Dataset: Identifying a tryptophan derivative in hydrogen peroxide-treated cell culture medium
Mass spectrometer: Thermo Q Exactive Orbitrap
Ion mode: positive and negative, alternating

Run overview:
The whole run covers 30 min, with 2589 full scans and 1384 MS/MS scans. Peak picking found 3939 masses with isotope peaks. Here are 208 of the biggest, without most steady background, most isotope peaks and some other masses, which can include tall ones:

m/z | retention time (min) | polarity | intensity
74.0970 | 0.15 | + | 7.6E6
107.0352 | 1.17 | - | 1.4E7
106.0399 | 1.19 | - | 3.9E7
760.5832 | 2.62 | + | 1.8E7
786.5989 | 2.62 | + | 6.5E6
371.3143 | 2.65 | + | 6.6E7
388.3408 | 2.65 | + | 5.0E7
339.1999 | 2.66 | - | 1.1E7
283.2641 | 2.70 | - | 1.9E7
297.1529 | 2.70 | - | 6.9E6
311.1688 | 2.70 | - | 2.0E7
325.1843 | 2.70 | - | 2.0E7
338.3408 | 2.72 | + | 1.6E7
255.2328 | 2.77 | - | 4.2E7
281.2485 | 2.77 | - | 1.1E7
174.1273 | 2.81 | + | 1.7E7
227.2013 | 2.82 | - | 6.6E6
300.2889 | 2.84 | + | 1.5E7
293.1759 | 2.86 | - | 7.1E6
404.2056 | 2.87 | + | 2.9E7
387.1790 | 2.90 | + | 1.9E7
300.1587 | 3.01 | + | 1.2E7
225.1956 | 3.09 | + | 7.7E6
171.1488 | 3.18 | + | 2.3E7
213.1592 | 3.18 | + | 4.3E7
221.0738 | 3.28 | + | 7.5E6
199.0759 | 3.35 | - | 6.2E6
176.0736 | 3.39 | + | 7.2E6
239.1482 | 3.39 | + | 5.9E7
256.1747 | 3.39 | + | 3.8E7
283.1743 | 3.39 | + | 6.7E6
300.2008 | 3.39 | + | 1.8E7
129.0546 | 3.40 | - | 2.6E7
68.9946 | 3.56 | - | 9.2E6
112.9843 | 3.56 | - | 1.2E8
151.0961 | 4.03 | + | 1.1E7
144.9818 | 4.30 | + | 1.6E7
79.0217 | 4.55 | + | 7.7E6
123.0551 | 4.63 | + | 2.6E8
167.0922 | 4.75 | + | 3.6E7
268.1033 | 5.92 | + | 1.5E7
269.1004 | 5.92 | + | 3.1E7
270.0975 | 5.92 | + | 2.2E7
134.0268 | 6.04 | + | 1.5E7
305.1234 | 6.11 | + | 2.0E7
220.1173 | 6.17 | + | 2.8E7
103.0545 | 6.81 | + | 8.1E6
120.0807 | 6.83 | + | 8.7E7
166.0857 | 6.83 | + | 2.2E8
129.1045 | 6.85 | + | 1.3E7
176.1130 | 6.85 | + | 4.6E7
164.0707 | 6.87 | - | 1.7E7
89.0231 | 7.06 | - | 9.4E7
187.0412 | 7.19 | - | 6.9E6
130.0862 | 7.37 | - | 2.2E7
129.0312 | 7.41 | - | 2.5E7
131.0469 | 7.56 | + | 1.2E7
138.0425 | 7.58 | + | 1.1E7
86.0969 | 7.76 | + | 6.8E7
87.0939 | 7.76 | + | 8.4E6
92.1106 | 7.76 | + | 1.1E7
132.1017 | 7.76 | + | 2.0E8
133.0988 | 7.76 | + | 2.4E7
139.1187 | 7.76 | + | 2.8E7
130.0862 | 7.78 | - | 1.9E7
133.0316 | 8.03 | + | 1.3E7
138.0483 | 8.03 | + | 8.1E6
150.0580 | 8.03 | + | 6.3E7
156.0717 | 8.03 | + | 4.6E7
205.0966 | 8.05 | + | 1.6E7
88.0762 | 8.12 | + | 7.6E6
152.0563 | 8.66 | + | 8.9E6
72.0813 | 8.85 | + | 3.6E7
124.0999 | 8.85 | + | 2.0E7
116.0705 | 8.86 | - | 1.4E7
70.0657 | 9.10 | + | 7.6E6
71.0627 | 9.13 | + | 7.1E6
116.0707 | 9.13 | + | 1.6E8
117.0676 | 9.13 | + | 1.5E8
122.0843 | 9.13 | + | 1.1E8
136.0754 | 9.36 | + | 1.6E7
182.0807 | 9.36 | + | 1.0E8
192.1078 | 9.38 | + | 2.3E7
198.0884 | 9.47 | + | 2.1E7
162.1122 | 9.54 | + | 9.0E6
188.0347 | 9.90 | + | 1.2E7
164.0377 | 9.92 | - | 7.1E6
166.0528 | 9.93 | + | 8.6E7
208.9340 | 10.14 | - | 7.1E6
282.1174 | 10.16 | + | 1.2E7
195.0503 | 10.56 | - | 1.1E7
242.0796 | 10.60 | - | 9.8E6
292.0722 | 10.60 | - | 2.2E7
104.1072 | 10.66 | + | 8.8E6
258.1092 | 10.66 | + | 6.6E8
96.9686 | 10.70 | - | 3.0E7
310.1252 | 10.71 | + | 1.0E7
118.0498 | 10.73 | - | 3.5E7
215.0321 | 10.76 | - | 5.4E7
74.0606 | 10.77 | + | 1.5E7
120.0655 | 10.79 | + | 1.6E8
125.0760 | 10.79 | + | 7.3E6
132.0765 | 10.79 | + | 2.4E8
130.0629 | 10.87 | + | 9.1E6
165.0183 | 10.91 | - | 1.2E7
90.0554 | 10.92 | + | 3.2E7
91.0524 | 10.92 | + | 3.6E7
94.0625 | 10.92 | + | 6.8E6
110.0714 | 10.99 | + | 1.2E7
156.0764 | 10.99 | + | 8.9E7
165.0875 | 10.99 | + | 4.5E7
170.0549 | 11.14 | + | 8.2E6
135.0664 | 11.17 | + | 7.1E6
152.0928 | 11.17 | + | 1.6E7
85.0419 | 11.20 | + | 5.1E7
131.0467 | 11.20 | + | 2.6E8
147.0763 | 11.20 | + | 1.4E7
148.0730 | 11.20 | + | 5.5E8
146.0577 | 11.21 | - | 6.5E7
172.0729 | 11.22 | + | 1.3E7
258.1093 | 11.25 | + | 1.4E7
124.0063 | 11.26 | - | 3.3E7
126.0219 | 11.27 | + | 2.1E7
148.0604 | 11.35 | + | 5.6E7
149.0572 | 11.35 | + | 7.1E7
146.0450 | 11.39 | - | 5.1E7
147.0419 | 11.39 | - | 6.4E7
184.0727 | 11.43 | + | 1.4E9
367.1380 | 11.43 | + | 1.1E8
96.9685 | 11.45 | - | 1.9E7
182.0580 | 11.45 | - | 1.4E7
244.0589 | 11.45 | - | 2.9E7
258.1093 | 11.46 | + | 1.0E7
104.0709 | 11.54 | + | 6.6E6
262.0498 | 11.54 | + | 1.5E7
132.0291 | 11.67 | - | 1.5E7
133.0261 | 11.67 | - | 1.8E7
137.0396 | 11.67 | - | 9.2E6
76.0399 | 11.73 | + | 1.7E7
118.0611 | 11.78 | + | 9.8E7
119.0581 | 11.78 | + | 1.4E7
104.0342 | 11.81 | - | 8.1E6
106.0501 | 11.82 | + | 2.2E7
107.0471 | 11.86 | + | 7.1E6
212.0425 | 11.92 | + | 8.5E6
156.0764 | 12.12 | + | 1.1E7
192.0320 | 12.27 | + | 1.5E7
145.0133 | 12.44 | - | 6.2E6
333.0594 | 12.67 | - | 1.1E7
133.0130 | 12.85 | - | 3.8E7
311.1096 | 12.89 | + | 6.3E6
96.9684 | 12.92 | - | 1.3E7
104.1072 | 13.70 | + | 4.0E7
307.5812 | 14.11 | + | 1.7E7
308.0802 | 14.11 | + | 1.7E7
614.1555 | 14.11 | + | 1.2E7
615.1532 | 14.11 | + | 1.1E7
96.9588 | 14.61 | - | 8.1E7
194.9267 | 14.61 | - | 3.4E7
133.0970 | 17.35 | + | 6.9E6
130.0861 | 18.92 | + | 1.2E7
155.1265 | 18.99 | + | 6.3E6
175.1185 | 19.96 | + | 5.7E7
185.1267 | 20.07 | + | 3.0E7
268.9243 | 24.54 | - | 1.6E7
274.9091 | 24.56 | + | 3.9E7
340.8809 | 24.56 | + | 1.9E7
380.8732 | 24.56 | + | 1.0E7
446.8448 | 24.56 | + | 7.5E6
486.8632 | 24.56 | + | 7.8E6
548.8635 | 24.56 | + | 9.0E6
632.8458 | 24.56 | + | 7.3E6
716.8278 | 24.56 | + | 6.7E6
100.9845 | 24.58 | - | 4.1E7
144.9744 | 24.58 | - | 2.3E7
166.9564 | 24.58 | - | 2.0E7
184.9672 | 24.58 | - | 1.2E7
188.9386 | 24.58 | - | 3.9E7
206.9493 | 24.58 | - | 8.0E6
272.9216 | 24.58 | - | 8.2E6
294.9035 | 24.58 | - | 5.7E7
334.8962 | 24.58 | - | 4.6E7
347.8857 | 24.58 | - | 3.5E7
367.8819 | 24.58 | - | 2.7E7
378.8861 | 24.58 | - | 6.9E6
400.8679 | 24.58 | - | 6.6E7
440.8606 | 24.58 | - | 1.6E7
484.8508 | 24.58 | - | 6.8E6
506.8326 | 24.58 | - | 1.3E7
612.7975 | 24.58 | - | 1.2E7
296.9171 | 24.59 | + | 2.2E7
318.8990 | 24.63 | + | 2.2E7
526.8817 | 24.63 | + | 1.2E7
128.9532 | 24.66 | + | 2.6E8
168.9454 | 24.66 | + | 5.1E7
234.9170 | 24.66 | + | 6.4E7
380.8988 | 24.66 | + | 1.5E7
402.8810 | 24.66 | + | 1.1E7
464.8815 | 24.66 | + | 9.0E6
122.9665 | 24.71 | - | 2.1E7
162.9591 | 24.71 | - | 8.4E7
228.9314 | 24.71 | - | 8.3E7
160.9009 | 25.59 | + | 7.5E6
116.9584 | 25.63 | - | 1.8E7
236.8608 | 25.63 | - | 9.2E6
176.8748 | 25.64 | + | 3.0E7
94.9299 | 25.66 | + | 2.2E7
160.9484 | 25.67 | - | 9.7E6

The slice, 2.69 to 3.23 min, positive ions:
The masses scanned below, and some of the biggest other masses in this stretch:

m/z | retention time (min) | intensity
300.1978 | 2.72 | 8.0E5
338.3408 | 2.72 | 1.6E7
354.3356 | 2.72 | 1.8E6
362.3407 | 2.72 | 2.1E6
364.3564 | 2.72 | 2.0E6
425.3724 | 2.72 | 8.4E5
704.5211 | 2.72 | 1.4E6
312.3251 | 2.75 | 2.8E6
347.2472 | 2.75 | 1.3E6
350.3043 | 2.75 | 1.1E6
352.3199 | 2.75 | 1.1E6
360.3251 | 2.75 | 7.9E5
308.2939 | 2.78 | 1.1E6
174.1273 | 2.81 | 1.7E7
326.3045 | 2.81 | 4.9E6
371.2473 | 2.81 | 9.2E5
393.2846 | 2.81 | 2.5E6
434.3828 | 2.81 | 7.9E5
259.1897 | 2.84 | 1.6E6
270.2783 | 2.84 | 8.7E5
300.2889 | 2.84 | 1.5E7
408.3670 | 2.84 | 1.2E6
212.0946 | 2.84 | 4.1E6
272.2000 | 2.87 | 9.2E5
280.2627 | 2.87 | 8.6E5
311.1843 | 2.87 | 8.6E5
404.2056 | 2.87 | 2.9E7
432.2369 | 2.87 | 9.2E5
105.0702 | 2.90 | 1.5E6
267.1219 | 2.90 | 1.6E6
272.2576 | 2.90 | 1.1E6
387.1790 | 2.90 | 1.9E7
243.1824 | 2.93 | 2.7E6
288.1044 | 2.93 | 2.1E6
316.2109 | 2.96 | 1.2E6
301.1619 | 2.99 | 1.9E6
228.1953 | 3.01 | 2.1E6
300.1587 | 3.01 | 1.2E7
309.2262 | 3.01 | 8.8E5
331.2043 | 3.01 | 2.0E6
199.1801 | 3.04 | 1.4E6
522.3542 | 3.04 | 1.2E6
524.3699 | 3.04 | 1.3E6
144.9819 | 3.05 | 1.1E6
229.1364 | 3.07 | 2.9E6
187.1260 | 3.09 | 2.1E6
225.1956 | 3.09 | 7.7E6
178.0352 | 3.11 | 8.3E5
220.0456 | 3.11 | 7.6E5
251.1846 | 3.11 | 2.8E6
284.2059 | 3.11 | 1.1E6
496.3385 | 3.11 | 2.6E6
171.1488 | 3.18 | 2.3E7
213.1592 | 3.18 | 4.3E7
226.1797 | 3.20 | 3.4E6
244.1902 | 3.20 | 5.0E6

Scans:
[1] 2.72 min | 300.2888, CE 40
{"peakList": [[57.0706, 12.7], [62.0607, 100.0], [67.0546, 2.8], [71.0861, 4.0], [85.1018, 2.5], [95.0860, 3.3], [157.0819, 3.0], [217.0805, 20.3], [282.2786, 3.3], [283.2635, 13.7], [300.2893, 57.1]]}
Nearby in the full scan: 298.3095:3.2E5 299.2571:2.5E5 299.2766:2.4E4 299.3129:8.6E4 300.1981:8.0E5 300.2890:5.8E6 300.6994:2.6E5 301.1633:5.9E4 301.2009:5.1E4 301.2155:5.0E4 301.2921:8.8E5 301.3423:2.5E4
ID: [M+H]+ of C18H37NO2; probably Palmitoylethanolamide, CCCCCCCCCCCCCCCC(=O)NCCO or a near isomer. (p = 0.86).
Annotated peaks:
300.2893 C18H38NO2+ precursor
283.2635 C18H35O2+
62.0607 C2H8NO+
57.0706 C4H9+

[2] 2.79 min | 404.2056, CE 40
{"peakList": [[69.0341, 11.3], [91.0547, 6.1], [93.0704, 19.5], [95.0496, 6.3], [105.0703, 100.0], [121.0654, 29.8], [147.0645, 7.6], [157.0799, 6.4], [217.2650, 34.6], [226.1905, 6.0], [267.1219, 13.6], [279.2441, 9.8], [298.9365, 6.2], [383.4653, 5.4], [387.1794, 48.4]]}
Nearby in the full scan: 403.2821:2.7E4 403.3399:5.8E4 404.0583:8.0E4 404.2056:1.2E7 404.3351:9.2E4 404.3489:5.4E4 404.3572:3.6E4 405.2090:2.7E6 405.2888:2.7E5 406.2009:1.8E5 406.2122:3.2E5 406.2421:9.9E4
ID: Ion C22H30NO6+, likely [M+NH4]+ of C22H26O6; structure open. (p = 0.94).
Chance of each structure for C22H26O6 [M+NH4]+:
Cc1ccc(C2OC3COC(c4ccc(C)cc4)OC3C(C(O)CO)O2)cc1 (0.47)
Cc1cccc(C2OC3COC(c4cccc(C)c4)OC3C(C(O)CO)O2)c1 (0.06)
Cc1ccccc1C1OC2COC(c3ccccc3C)OC2C(C(O)CO)O1 (0.05)
Cc1ccc(C2OCC(C3OC(c4ccc(C)cc4)OC3C(O)CO)O2)cc1 (0.04)
other (0.38)
Annotated peaks:
121.0654 C8H9O+
105.0703 C8H9+
95.0496 C6H7O+
93.0704 C7H9+
91.0547 C7H7+
69.0341 C4H5O+

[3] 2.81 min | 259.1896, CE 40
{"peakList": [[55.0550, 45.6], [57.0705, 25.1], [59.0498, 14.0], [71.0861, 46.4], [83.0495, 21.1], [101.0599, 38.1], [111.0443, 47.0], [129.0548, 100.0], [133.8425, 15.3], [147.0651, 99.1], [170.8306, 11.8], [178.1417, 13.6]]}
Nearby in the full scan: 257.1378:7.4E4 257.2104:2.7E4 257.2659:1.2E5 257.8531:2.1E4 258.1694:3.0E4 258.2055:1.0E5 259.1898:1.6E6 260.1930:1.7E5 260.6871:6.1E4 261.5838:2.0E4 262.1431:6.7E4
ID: [M+H]+ of C14H26O4; probably Mono(2-ethylhexyl) adipate, CCCCC(CC)COC(=O)CCCCC(=O)O or a near isomer. (p = 0.82).
Chance of each structure for C14H26O4 [M+H]+:
Mono(2-ethylhexyl) adipate, CCCCC(CC)COC(=O)CCCCC(=O)O (0.40)
Diisobutyl adipate, CC(C)COC(=O)CCCCC(=O)OCC(C)C (0.04)
other (0.56)
Annotated peaks:
147.0651 C6H11O4+
129.0548 C6H9O3+
111.0443 C6H7O2+
101.0599 C5H9O2+
83.0495 C5H7O+
71.0861 C5H11+
59.0498 C3H7O+
57.0705 C4H9+
55.0550 C4H7+

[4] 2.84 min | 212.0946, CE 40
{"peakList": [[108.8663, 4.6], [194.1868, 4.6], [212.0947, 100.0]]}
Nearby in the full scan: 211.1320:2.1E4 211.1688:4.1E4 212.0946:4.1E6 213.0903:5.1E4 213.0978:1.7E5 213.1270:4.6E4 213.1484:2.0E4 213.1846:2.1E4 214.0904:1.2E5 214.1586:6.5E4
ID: Best ion formula, uncertain: C7H18NO4S+. This scan alone may not settle the call.

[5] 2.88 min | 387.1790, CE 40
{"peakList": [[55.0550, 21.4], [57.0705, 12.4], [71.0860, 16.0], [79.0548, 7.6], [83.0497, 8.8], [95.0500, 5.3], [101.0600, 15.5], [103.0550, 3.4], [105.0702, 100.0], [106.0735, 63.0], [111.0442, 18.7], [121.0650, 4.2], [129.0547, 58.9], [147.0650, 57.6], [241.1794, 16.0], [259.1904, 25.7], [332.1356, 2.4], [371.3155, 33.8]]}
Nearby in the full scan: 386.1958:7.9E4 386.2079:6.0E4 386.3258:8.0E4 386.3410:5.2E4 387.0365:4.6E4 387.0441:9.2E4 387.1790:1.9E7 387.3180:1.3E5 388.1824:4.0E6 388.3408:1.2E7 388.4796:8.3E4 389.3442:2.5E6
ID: Comes out with scan 2, and together they fit one molecule, C22H26O6, as [M+NH4]+ there and [M+H]+ here. That would make the ion C22H27O6+.
Chance of each structure for C22H26O6 [M+H]+:
Cc1ccc(C2OC3COC(c4ccc(C)cc4)OC3C(C(O)CO)O2)cc1 (0.38)
other (0.62)
Annotated peaks:
147.0650 C6H11O4+
129.0547 C6H9O3+
121.0650 C8H9O+
111.0442 C6H7O2+
105.0702 C8H9+
101.0600 C5H9O2+
95.0500 C6H7O+
83.0497 C5H7O+
79.0548 C6H7+
71.0860 C5H11+
57.0705 C4H9+
55.0550 C4H7+

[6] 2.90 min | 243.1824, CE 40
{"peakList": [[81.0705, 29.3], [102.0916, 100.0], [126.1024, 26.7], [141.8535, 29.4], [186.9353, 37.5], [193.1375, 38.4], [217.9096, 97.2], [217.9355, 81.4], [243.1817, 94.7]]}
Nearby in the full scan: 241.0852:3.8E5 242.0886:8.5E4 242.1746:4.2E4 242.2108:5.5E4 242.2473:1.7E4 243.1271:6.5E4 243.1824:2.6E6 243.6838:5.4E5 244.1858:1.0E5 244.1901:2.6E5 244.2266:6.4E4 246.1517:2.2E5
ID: Reads as multiply charged ion. This ion alone may not settle the call. (p = 0.90)

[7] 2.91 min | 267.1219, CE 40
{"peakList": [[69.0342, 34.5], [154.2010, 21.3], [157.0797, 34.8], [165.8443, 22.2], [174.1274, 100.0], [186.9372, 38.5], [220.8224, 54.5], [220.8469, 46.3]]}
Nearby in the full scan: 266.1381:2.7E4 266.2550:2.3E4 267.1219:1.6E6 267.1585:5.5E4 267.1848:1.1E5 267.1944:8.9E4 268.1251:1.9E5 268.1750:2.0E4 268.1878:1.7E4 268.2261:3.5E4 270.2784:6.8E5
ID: Best ion formula, uncertain: C14H19O5+. This scan alone may not settle the call. Much of the strong signal is not assigned to this ion.

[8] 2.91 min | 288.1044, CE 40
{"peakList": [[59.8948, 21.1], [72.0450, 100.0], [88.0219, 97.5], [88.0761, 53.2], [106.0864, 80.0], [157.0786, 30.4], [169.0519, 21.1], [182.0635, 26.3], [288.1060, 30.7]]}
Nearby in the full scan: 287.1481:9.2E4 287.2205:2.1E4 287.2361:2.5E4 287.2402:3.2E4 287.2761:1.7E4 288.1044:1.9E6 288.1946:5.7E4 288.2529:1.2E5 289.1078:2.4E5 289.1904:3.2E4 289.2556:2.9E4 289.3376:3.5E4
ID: Ion C16H18NO2S+, likely [M+H]+ of C16H17NO2S; structure open. This scan alone may not settle the call. (p = 0.73).
Chance of each structure for C16H17NO2S [M+H]+:
CN(C)C(=S)Oc1ccc(Cc2ccccc2O)cc1 (in silico) (0.15)
other (0.85)
Annotated peaks:
288.1060 C16H18NO2S+ precursor
182.0635 C9H12NOS+
169.0519 C11H7NO+•
106.0864 C4H12NO2+
88.0761 C4H10NO+
88.0219 C3H6NS+
72.0450 C3H6NO+

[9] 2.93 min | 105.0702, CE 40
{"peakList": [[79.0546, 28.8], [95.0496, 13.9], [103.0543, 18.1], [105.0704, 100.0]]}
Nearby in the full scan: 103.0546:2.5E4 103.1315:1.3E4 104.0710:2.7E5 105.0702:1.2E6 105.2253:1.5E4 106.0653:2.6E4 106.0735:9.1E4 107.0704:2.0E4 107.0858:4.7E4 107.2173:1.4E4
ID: Appears at about the same time as scan 2, whose fragments include this mass, so it may be a piece formed before the scan. Without that clue: Ion formula C8H9+; adduct and structure open.

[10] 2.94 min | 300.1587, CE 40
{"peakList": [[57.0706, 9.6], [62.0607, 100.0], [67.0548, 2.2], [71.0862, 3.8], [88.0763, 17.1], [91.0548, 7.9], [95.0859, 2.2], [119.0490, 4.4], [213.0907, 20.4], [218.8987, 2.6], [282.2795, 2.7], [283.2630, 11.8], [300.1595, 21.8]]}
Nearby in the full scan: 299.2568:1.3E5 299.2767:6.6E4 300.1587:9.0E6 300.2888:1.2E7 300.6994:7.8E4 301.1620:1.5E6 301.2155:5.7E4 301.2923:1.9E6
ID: Best ion formula, uncertain: C18H22NO3+. (p = 0.77) The spectrum may be mixed.
Annotated peaks:
300.1595 C18H22NO3+ precursor
213.0907 C14H13O2+
119.0490 C8H7O+
91.0548 C7H7+
88.0763 C4H10NO+
62.0607 C2H8NO+
57.0706 C4H9+

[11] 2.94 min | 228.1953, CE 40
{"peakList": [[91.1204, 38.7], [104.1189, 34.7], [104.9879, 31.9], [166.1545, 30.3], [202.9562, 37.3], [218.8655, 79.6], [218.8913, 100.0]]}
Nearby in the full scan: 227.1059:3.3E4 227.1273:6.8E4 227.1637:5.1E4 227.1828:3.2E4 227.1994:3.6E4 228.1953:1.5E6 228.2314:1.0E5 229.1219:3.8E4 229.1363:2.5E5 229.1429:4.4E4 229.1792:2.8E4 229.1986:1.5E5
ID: Best ion formula, uncertain: C13H26NO2+. Much of the strong signal is not assigned to this ion.

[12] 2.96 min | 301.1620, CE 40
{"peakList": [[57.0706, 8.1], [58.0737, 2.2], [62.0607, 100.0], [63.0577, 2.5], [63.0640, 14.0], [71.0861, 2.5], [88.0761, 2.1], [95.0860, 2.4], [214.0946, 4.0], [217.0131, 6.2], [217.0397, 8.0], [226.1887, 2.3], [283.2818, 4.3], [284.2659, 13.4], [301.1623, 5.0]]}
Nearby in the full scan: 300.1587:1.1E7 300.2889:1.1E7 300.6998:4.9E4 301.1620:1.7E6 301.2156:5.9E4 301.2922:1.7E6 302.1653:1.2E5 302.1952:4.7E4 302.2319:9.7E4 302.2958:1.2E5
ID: Best ion formula, uncertain: C18H22NO3+. What was isolated is the M+1 isotope of that ion. (p = 0.76) The spectrum may be mixed.

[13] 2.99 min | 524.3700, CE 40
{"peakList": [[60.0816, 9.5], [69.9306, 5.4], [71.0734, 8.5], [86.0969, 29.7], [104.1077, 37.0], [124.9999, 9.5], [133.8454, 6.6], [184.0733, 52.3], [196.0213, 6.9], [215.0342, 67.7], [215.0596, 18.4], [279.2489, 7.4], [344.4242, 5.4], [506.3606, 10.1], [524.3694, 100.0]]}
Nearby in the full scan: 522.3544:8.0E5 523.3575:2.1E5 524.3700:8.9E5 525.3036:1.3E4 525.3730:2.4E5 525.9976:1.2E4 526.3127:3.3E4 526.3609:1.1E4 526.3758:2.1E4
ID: LPC 18:0, C26H54NO7P, [M+H]+; lysophosphatidylcholine by its class-specific fragments.
Annotated peaks:
524.3694 C26H55NO7P+ precursor
506.3606 C26H53NO6P+
184.0733 C5H15NO4P+
124.9999 C2H6O4P+
104.1077 C5H14NO+
86.0969 C5H12N+
60.0816 C3H10N+

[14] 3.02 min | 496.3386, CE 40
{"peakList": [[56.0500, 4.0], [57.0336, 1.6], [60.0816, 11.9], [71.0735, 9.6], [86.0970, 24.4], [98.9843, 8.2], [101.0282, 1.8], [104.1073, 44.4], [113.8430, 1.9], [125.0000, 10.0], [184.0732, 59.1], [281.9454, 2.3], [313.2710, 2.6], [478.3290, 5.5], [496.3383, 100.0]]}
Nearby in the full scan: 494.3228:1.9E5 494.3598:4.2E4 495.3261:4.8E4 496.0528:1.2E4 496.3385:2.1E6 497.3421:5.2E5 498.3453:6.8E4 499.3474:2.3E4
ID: Lipid: LPC 16:0 (C24H50NO7P, [M+H]+).
Annotated peaks:
496.3383 C24H51NO7P+ precursor
478.3290 C24H49NO6P+
184.0732 C5H15NO4P+
125.0000 C2H6O4P+
104.1073 C5H14NO+
98.9843 H4O4P+
86.0970 C5H12N+
60.0816 C3H10N+
56.0500 C3H6N+

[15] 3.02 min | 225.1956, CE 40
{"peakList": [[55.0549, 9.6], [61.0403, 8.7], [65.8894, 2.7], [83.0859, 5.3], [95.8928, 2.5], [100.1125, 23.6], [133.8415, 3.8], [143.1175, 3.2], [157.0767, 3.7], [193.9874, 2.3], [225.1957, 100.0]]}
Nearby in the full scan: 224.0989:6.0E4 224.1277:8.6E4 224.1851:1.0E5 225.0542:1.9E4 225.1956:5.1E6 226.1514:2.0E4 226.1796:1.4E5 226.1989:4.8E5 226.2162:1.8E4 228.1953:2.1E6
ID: Formula C13H24N2O, ion [M+H]+. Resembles Dicyclohexylurea (O=C(NC1CCCCC1)NC1CCCCC1) but not peak for peak; possibly an isomer.
Annotated peaks:
225.1957 C13H25N2O+ precursor
143.1175 C7H15N2O+
100.1125 C6H14N+
83.0859 C6H11+
55.0549 C4H7+

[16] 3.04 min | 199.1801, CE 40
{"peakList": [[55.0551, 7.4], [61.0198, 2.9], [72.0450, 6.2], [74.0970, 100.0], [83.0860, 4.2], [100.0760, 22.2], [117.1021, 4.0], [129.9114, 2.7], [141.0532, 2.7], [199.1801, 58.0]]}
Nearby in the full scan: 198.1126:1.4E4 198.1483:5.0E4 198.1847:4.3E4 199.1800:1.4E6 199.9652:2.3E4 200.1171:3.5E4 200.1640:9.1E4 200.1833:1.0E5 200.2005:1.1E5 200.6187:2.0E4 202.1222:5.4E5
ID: Ion C11H23N2O+, likely [M+H]+ of C11H22N2O; structure open. (p = 0.96).
Chance of each structure for C11H22N2O [M+H]+:
3-cyclohexyl-1,1-diethylurea, CCN(CC)C(=O)NC1CCCCC1 (0.20)
other (0.80)
Annotated peaks:
199.1801 C11H23N2O+ precursor
117.1021 C5H13N2O+
100.0760 C5H10NO+
83.0860 C6H11+
74.0970 C4H12N+
72.0450 C3H6NO+
55.0551 C4H7+

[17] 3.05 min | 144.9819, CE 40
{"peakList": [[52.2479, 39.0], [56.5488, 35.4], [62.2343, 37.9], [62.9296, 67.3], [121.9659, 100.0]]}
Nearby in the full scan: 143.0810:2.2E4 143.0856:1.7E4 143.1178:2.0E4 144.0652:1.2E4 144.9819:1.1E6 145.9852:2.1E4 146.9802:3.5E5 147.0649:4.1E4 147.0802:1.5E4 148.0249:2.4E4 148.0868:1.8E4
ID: Reads as inorganic or metal-containing ion. (p = 0.80)

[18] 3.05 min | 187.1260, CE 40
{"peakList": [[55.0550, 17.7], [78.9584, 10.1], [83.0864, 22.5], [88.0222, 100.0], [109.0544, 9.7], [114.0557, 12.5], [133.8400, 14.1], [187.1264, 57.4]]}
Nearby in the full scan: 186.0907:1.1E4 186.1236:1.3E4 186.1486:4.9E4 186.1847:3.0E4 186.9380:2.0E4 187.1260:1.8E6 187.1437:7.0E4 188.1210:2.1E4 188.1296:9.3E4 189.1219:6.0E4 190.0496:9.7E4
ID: Likely 3-cyclohexyl-1,1-dimethylthiourea, CN(C)C(=S)NC1CCCCC1 (C9H18N2S, [M+H]+). (p = 0.75).
Chance of each structure for C9H18N2S [M+H]+:
3-cyclohexyl-1,1-dimethylthiourea, CN(C)C(=S)NC1CCCCC1 (0.75)
other (0.25)
Annotated peaks:
187.1264 C9H19N2S+ precursor
88.0222 C3H6NS+
83.0864 C6H11+ (piece *C1CCCCC1)
55.0550 C4H7+

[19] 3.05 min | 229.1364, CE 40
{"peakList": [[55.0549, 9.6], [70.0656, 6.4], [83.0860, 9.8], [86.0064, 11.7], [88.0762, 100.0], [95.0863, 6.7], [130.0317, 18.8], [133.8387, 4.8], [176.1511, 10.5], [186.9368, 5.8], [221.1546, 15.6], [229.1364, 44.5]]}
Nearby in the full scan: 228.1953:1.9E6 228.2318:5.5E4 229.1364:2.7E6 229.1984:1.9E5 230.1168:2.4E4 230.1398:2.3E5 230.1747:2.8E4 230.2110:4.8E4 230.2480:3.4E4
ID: [M+H]+ of C11H20N2OS; best candidate, uncertain: N-cyclohexylmorpholine-4-carbothioamide, S=C(NC1CCCCC1)N1CCOCC1. (p = 0.67).
Chance of each structure for C11H20N2OS [M+H]+:
N-cyclohexylmorpholine-4-carbothioamide, S=C(NC1CCCCC1)N1CCOCC1 (0.67)
other (0.33)
Annotated peaks:
229.1364 C11H21N2OS+ precursor
130.0317 C5H8NOS+
95.0863 C7H11+
88.0762 C4H10NO+
86.0064 C3H4NS+
83.0860 C6H11+
70.0656 C4H8N+
55.0549 C4H7+

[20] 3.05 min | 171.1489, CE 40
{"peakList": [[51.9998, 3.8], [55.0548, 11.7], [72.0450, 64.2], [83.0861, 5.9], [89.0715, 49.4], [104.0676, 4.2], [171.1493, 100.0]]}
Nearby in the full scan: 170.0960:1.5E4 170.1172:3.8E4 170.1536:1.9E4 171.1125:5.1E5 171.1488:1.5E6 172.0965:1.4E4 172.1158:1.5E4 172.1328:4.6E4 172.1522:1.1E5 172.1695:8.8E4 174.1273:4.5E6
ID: Ion C9H19N2O+, likely [M+H]+ of C9H18N2O; structure open. (p = 0.89).
Chance of each structure for C9H18N2O [M+H]+:
3-Cyclohexyl-1,1-dimethylurea, CN(C)C(=O)NC1CCCCC1 (0.15)
other (0.85)
Annotated peaks:
171.1493 C9H19N2O+ precursor
89.0715 C3H9N2O+
83.0861 C6H11+
72.0450 C3H6NO+
55.0548 C4H7+

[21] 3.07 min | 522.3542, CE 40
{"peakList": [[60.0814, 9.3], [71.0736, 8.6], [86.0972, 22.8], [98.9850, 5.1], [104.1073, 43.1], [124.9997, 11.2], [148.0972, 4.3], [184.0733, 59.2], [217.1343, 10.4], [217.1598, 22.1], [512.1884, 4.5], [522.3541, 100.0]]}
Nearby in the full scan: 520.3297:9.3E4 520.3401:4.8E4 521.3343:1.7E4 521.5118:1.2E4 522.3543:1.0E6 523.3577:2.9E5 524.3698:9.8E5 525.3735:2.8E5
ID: lysophosphatidylcholine; LPC 18:1; C26H52NO7P; [M+H]+.
Annotated peaks:
522.3541 C26H53NO7P+ precursor
217.1598 C15H21O+
184.0733 C5H15NO4P+
148.0972 C6H14NO3+
124.9997 C2H6O4P+
104.1073 C5H14NO+
98.9850 H4O4P+
86.0972 C5H12N+
60.0814 C3H10N+

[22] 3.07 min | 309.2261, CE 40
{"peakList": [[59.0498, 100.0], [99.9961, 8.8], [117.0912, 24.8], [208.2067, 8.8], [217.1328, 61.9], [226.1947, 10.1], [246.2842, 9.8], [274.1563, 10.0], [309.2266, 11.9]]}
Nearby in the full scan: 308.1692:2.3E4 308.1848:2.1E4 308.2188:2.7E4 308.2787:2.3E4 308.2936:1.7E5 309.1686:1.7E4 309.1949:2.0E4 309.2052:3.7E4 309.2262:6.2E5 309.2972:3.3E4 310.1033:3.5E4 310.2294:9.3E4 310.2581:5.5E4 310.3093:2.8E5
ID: Likely PPG (5), CC(O)COC(C)COC(C)COC(C)COC(C)CO (C15H32O6, [M+H]+). (p = 0.71).
Chance of each structure for C15H32O6 [M+H]+:
PPG (5), CC(O)COC(C)COC(C)COC(C)COC(C)CO (0.71)
other (0.29)
Annotated peaks:
309.2266 C15H33O6+ precursor
117.0912 C6H13O2+
59.0498 C3H7O+

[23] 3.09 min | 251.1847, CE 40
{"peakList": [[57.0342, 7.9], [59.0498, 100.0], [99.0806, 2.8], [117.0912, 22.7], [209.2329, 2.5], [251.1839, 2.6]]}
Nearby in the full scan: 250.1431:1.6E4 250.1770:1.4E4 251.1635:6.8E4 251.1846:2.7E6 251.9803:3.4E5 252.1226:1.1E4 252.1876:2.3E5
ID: [M+H]+ of C12H26O5; best candidate, uncertain: Tetrapropylene glycol, CC(O)COC(C)COC(C)COC(C)CO. (p = 0.53).
Chance of each structure for C12H26O5 [M+H]+:
Tetrapropylene glycol, CC(O)COC(C)COC(C)COC(C)CO (0.53)
CC(O)COCC(C)OC(C)COCC(C)O (0.07)
1-[2-[2-(2-hydroxypropoxy)propoxy]propoxy]propan-2-ol, CC(O)COCC(C)OCC(C)OCC(C)O (0.06)
3-[3-[3-(3-hydroxypropoxy)propoxy]propoxy]propan-1-ol, OCCCOCCCOCCCOCCCO (0.04)
other (0.30)
Annotated peaks:
251.1839 C12H27O5+ precursor
117.0912 C6H13O2+
59.0498 C3H7O+
57.0342 C3H5O+

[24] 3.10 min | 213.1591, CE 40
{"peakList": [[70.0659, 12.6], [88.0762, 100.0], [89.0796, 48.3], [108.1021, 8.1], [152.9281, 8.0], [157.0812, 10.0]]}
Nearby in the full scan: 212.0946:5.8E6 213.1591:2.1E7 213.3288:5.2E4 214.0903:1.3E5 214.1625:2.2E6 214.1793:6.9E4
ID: Ion C11H21N2O2+, likely [M+H]+ of C11H20N2O2; structure open. (p = 0.80).
Annotated peaks:
88.0762 C4H10NO+
70.0659 C4H8N+

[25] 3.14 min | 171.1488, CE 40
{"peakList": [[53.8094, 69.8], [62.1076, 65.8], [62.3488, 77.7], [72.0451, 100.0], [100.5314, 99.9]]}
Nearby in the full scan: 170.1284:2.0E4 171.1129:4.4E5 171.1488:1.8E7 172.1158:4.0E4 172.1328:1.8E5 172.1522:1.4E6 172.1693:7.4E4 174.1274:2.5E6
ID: Ion formula C9H19N2O+; adduct and structure open. This scan alone may not settle the call. Much of the strong signal is not assigned to this ion.

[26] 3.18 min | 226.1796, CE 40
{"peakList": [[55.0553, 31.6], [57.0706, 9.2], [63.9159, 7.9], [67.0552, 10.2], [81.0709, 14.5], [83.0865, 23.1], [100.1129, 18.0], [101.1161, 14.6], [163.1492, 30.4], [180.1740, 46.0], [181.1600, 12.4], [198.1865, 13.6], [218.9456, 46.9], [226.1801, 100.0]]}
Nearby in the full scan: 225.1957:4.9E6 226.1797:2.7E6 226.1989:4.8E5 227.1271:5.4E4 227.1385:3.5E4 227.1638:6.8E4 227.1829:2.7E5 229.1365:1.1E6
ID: Ion C13H24NO2+, likely [M+H]+ of C13H23NO2; structure open. This scan alone may not settle the call. (p = 0.72).
Annotated peaks:
226.1801 C13H24NO2+ precursor
198.1865 C12H24NO+
181.1600 C12H21O+
163.1492 C12H19+
100.1129 C6H14N+
83.0865 C6H11+
81.0709 C6H9+
67.0552 C5H7+
57.0706 C4H9+
55.0553 C4H7+

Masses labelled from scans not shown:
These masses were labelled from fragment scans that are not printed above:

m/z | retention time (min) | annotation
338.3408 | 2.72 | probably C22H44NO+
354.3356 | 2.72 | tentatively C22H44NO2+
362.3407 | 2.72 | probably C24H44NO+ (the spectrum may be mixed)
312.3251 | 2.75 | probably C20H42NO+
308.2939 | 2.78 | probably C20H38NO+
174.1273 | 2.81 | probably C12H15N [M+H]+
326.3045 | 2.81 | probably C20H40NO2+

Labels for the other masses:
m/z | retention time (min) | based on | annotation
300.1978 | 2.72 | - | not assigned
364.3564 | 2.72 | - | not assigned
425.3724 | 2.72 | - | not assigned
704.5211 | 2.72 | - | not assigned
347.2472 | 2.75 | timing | probably [2M+H]+ of the molecule that gives 174.1273 (C12H15N)
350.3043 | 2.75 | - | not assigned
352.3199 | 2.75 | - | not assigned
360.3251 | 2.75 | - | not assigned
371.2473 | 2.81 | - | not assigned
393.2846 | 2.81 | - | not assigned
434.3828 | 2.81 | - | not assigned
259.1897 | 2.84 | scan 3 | likely Mono(2-ethylhexyl) adipate or an isomer, C14H26O4 [M+H]+, usually a lab contaminant
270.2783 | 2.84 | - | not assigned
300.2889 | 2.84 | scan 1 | likely Palmitoylethanolamide or an isomer, C18H37NO2 [M+H]+
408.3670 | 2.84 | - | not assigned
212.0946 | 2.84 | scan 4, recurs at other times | tentatively C7H18NO4S+ (perhaps background, or a peak's tail)
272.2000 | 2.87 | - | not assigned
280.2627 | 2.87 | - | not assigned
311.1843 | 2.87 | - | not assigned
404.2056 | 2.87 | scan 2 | probably C22H26O6 [M+NH4]+
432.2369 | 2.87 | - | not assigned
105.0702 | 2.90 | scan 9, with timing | C8H9+, probably an in-source fragment of the molecule that gives 404.2056 (C22H26O6)
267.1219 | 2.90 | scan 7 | tentatively C14H19O5+ (the spectrum may be mixed)
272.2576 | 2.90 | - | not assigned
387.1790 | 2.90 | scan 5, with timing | probably [M+H]+ of the molecule that gives 404.2056 (C22H26O6)
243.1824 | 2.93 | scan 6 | probably a multiply charged ion
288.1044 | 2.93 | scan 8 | probably C16H17NO2S [M+H]+
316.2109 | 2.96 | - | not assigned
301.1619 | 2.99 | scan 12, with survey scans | probably an isotope peak of 300.1587
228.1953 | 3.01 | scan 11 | tentatively C13H26NO2+ (the spectrum may be mixed)
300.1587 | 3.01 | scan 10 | tentatively C18H22NO3+ (the spectrum may be mixed)
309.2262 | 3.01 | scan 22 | likely PPG (5), C15H32O6 [M+H]+, usually a lab contaminant
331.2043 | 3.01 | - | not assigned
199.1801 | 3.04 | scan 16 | probably C11H22N2O [M+H]+
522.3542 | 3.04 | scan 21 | LPC 18:1, C26H52NO7P [M+H]+
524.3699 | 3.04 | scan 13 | LPC 18:0, C26H54NO7P [M+H]+
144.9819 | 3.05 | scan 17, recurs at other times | probably an inorganic or metal-containing ion (perhaps background, or a peak's tail)
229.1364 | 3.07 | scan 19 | tentatively N-cyclohexylmorpholine-4-carbothioamide, C11H20N2OS [M+H]+, usually a lab contaminant
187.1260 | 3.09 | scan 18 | likely 3-cyclohexyl-1,1-dimethylthiourea, C9H18N2S [M+H]+
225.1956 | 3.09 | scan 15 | tentatively Dicyclohexylurea or an isomer, C13H24N2O [M+H]+, usually a lab contaminant
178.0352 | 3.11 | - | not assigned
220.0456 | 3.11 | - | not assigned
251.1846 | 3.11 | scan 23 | tentatively Tetrapropylene glycol, C12H26O5 [M+H]+, usually a lab contaminant
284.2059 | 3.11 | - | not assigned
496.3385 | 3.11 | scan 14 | LPC 16:0, C24H50NO7P [M+H]+
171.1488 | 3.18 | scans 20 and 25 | probably C9H18N2O [M+H]+
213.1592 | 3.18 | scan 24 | probably C11H20N2O2 [M+H]+
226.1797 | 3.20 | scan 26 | probably C13H23NO2 [M+H]+
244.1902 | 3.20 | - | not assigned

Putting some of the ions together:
- At 2.81 min, 2 masses probably come from one molecule, C12H15N: 174.1273 [M+H]+ and 347.2472 [2M+H]+.
- At 2.87 min, 3 masses probably come from one molecule, C22H26O6: 404.2056 [M+NH4]+, 387.1790 [M+H]+ and 105.0702 fragment.